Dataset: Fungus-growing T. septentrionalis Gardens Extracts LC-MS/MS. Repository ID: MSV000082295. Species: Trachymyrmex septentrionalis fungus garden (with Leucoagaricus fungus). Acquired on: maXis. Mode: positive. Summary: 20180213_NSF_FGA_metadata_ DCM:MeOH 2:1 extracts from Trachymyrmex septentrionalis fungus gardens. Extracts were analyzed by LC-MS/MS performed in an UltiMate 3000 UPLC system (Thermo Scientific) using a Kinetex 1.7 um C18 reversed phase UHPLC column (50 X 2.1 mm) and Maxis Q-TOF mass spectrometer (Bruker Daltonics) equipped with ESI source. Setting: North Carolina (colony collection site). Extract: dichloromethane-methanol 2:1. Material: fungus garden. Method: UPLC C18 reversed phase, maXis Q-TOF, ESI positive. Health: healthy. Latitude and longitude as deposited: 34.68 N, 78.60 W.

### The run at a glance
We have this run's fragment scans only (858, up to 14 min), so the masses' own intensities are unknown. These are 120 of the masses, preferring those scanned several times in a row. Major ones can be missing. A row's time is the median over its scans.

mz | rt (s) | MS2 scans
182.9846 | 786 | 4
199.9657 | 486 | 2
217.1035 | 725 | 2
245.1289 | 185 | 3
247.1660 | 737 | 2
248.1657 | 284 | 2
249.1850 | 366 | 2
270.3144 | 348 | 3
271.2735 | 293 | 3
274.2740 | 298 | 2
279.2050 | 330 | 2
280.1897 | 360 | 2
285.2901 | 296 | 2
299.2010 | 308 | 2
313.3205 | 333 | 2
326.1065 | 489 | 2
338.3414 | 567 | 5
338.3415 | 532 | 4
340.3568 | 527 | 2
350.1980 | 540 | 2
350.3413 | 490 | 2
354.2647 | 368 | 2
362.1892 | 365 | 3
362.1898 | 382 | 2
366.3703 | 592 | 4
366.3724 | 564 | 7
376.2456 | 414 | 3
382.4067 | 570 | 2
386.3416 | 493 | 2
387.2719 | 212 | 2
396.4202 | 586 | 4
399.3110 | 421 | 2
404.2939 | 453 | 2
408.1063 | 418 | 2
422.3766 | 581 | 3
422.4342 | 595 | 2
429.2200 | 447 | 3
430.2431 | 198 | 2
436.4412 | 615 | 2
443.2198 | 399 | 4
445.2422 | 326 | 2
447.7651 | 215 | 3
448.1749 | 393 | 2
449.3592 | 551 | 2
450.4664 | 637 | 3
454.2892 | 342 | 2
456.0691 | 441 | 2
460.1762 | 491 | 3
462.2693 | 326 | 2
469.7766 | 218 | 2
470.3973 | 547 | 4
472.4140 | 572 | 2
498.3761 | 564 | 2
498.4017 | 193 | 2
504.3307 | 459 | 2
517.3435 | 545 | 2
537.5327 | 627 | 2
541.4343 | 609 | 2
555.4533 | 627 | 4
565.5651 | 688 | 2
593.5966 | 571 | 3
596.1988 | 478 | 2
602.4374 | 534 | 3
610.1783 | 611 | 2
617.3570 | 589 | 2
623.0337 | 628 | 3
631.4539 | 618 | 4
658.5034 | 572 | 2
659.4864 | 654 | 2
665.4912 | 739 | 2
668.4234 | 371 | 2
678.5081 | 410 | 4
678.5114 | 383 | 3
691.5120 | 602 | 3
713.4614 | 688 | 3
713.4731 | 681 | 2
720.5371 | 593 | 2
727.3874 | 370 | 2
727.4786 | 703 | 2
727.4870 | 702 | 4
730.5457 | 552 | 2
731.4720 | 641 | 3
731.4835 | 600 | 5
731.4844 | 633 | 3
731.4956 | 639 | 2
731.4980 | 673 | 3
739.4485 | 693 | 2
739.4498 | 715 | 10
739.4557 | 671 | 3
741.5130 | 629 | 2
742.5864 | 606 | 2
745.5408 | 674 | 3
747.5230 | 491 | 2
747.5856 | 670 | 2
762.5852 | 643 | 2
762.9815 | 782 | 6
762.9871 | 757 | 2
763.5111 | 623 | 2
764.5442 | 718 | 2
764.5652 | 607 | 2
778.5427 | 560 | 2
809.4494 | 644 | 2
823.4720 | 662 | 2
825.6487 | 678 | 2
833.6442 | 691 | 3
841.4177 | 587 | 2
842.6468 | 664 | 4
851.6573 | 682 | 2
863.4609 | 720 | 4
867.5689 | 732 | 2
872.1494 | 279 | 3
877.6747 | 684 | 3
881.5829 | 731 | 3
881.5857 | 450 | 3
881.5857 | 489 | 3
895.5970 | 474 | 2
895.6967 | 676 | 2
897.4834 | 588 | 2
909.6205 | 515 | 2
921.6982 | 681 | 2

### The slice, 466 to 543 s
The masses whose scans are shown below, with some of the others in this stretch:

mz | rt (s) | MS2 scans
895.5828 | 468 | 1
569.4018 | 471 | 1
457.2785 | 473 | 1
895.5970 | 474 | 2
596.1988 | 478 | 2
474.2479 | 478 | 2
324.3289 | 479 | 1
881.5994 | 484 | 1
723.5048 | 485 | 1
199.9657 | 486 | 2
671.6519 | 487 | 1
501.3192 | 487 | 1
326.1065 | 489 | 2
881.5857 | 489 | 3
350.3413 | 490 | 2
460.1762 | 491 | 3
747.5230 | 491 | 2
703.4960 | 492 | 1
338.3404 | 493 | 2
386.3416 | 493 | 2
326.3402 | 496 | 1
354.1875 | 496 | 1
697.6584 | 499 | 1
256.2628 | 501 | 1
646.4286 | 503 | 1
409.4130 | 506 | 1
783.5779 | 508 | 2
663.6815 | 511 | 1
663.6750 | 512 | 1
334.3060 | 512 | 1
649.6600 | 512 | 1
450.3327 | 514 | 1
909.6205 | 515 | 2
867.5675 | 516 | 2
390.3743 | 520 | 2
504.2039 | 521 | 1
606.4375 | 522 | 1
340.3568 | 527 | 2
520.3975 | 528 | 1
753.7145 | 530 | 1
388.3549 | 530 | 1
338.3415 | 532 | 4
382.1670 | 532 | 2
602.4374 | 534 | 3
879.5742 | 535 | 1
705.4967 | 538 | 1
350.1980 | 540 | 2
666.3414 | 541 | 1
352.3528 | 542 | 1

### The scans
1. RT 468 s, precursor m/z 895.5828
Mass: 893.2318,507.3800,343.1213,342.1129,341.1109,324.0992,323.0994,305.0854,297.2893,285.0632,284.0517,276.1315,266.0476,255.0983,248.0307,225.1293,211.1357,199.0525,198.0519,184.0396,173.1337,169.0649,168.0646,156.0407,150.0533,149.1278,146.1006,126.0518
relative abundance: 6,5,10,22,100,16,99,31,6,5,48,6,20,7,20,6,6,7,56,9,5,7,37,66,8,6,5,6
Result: By mass alone: 173.1337 C13H17+, 149.1278 C6H17N2O2+.

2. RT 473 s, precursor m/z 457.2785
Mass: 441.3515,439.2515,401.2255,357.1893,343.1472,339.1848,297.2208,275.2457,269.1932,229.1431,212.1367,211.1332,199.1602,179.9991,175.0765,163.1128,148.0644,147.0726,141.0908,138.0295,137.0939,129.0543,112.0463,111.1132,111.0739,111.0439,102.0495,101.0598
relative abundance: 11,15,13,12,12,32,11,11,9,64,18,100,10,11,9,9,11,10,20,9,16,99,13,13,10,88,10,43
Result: Ion formula probably C24H41O8+.
Assigned peaks:
101.0598: C5H9O2+
111.0439: C6H7O2+
129.0543: C6H9O3+
141.0908: C8H13O2+
163.1128: C11H15O+
175.0765: C11H11O2+
211.1332: C12H19O3+
229.1431: C12H21O4+
297.2208: C21H29O+
357.1893: C18H29O7+

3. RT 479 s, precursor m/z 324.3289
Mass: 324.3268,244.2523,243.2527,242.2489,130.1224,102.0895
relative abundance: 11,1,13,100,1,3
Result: Ion C21H42NO+, likely [M+H]+ of C21H41NO; structure open.
Structure candidates for C21H41NO [M+H]+, most likely first:
CCCCCCCCCCCCCCC(=O)NC1CCCCC1 (in silico), p=0.23
something else, p=0.77
Assigned peaks:
242.2489: C15H32NO+
324.3268: C21H42NO+ (precursor)

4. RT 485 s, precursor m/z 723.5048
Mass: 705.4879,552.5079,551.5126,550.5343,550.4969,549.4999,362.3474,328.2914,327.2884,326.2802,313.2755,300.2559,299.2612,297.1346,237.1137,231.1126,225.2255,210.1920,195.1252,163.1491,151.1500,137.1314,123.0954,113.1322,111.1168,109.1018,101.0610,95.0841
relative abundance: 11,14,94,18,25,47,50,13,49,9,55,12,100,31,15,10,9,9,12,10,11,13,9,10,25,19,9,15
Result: By mass alone: 163.1491 C12H19+, 113.1322 C8H17+, 111.1168 C8H15+, 109.1018 C8H13+, 101.0610 C5H9O2+.

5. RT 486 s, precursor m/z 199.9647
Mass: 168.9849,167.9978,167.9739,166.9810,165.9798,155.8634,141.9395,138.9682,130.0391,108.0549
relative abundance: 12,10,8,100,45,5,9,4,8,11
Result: Ion formula probably C7H6NS3+. A better scan would help confirm this. Much of the strong signal is not assigned to this ion.

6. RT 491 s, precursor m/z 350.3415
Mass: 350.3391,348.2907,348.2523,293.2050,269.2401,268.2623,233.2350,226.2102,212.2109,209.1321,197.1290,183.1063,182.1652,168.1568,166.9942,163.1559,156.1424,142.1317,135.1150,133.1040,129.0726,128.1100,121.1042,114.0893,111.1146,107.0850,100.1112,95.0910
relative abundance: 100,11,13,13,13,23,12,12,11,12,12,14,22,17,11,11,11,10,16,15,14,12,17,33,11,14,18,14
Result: By mass alone: 100.1112 C6H14N+.

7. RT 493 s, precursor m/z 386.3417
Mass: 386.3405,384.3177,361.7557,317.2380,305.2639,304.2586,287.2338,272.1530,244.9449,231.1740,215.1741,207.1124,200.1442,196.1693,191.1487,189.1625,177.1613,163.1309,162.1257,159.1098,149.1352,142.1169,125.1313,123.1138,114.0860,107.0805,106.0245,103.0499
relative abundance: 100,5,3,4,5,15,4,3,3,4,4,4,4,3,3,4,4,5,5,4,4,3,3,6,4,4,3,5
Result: Ion formula probably C26H44NO+. A better scan would help confirm this.

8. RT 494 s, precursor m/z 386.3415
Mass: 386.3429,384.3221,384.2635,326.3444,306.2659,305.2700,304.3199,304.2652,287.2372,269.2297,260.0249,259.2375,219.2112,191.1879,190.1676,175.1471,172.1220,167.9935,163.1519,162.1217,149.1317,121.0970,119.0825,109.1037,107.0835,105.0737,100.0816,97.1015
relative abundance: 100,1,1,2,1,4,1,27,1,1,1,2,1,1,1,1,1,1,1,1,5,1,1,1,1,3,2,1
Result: The ion is C26H44NO+.
Structure candidates for C26H43NO [M+H]+, most likely first:
CC(C)CCCC(C)C1CCC2C3CCC4NC(=O)C=CC4(C)C3CCC12C, p=0.07
C=C1CCC2C(CC)(CCC3C(C)(C(=O)NC4CCCCC4)CCCC23C)C1, p=0.06
C=CC1(C)CCC2C(CCC3C(C)(C(=O)NC4CCCCC4)CCCC23C)C1, p=0.04
something else, p=0.83
Assigned peaks:
149.1317: C11H17+
287.2372: C20H31O+
304.2652: C20H34NO+
386.3429: C26H44NO+ (precursor)

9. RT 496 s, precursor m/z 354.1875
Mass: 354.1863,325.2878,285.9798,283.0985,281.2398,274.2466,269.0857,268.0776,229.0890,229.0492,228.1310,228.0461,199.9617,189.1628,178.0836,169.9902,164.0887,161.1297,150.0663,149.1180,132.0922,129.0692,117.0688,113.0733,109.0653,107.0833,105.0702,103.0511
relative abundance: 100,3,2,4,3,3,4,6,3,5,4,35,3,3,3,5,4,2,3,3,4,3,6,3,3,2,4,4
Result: By mass alone: 149.1180 C7H17O3+, 105.0702 C8H9+.

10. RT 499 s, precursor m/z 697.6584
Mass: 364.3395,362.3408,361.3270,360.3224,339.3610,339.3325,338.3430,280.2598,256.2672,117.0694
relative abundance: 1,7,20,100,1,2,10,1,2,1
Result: Ion formula probably C44H86N2NaO2+. Another ion of the same compound would help confirm this.
Assigned peaks:
338.3430: C22H44NO+
360.3224: C22H43NNaO+

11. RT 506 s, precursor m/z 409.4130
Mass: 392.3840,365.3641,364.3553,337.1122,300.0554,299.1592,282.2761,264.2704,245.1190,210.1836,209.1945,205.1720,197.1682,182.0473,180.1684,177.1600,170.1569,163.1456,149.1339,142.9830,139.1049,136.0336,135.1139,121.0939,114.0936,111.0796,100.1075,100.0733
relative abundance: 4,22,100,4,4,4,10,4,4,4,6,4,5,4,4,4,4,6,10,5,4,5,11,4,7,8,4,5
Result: Ion C26H53N2O+, likely [M+H]+ of C26H52N2O; structure open.
Assigned peaks:
111.0796: C7H11O+
364.3553: C24H46NO+

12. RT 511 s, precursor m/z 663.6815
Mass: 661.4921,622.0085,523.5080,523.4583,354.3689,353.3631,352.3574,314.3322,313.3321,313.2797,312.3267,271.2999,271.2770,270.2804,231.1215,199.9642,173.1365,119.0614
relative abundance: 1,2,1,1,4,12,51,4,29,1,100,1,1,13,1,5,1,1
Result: Ion formula probably C43H87N2O2+.
Assigned peaks:
270.2804: C17H36NO+
312.3267: C20H42NO+
352.3574: C23H46NO+

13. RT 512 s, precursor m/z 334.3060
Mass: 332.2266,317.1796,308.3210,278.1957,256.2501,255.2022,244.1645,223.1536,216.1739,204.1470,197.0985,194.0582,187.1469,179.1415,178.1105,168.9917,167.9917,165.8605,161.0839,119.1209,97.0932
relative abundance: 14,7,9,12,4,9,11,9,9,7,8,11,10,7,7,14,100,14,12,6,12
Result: Ion formula probably C20H41NNaO+. Another ion of the same compound would help confirm this. Much of the strong signal is not assigned to this ion.

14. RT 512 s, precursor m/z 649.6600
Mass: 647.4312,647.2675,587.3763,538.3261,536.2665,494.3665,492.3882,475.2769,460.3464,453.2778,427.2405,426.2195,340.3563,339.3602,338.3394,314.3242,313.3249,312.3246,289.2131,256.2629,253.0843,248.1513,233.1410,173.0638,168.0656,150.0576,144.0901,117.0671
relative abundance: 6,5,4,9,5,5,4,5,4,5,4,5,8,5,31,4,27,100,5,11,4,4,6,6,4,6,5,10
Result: Ion formula probably C42H85N2O2+. Likely class: Fatty Acyls.
Assigned peaks:
117.0671: C4H9N2O2+
256.2629: C16H34NO+
312.3246: C20H42NO+
338.3394: C22H44NO+
339.3602: C23H47O+
340.3563: C22H46NO+

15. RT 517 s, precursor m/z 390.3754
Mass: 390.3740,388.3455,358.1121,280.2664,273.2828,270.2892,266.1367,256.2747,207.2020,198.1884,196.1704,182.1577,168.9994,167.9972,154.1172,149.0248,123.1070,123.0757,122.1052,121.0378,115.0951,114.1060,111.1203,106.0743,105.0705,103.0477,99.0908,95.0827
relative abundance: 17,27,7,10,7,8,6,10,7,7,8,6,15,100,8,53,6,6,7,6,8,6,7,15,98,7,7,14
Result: By mass alone: 105.0705 C8H9+, 99.0908 C5H11N2+.

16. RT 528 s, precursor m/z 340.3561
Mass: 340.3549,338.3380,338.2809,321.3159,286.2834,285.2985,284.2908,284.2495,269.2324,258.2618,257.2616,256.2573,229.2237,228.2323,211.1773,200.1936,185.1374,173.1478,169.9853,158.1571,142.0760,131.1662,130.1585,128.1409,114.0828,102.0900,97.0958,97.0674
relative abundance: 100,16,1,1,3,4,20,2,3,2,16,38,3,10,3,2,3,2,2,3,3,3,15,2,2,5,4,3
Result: The ion is C22H46NO+. A better scan would help confirm this.

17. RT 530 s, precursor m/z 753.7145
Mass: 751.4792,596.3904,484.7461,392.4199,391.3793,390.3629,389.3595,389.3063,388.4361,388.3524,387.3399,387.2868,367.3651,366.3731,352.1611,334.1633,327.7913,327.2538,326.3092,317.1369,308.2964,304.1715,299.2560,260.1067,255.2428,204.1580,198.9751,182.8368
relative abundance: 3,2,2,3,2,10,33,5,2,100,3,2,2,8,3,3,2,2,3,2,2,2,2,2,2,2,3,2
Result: Ion formula probably C48H94N2NaO2+.
Assigned peaks:
366.3731: C24H48NO+
388.3524: C24H47NNaO+

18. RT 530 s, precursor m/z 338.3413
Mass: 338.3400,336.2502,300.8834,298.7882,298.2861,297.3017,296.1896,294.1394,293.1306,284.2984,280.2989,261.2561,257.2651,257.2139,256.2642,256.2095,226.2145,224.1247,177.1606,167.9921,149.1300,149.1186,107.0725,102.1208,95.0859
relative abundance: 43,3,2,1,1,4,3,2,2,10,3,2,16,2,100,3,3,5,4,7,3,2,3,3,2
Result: Ion C22H44NO+, likely [M+H]+ of C22H43NO; structure open.
Structure candidates for C22H43NO [M+H]+, most likely first:
N-cyclohexylhexadecanamide, CCCCCCCCCCCCCCCC(=O)NC1CCCCC1, p=0.28
something else, p=0.72
Assigned peaks:
256.2642: C16H34NO+
338.3400: C22H44NO+ (precursor)

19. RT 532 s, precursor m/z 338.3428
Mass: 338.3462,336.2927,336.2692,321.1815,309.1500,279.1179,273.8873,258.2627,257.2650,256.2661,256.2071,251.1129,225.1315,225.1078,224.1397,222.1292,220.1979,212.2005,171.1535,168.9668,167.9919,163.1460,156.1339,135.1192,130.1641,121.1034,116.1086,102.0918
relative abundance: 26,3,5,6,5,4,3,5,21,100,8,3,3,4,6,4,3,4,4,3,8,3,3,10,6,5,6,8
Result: Ion formula probably C22H44NO+. Much of the strong signal is not assigned to this ion.

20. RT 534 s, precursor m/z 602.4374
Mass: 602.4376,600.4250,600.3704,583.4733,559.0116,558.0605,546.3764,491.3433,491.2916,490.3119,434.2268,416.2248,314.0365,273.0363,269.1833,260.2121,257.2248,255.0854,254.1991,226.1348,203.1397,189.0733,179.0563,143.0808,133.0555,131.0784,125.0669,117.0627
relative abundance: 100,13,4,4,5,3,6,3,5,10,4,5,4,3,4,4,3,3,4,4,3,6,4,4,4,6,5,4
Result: Ion formula probably C34H61NNaO6+. A better scan would help confirm this.

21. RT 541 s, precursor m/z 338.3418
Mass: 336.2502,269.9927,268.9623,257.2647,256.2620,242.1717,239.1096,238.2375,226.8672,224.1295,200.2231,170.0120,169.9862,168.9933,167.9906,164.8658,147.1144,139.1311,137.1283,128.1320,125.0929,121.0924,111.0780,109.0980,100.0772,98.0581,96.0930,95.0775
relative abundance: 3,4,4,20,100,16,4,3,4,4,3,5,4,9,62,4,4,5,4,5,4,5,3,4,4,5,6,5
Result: Ion formula probably C22H44NO+.
Assigned peaks:
256.2620: C16H34NO+

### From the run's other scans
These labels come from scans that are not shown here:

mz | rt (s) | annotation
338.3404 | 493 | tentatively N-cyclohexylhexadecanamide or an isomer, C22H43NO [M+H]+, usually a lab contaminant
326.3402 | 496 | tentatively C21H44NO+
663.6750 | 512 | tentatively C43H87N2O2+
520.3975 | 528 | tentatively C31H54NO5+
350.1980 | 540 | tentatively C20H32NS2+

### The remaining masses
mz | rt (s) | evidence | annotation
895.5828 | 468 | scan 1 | unlabelled
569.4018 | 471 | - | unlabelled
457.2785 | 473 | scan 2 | tentatively C24H41O8+
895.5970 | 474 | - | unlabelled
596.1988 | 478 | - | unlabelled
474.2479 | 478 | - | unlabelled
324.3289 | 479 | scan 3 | probably C21H41NO [M+H]+
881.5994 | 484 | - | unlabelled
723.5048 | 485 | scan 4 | unlabelled
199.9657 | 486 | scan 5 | tentatively C7H6NS3+ (the spectrum may be mixed)
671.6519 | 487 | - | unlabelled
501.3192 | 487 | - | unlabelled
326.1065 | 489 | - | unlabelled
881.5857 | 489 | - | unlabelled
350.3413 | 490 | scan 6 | unlabelled
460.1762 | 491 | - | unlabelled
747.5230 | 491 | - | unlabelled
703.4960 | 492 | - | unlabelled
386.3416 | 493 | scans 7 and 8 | tentatively C26H44NO+
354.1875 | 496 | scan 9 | unlabelled
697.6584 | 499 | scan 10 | tentatively C44H86N2NaO2+
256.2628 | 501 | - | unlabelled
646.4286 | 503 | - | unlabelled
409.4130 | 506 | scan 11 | probably C26H52N2O [M+H]+
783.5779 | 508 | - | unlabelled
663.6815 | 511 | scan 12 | tentatively C43H87N2O2+
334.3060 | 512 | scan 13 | tentatively C20H41NNaO+ (the spectrum may be mixed)
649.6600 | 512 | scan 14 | tentatively C42H85N2O2+
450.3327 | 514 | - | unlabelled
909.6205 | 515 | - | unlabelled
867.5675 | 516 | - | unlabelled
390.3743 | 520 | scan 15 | unlabelled
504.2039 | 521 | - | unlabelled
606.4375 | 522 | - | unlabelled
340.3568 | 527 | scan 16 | probably C22H46NO+
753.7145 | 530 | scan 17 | tentatively C48H94N2NaO2+
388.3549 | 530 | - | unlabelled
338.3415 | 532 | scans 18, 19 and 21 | probably C22H43NO [M+H]+
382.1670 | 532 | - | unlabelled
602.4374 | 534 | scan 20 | tentatively C34H61NNaO6+
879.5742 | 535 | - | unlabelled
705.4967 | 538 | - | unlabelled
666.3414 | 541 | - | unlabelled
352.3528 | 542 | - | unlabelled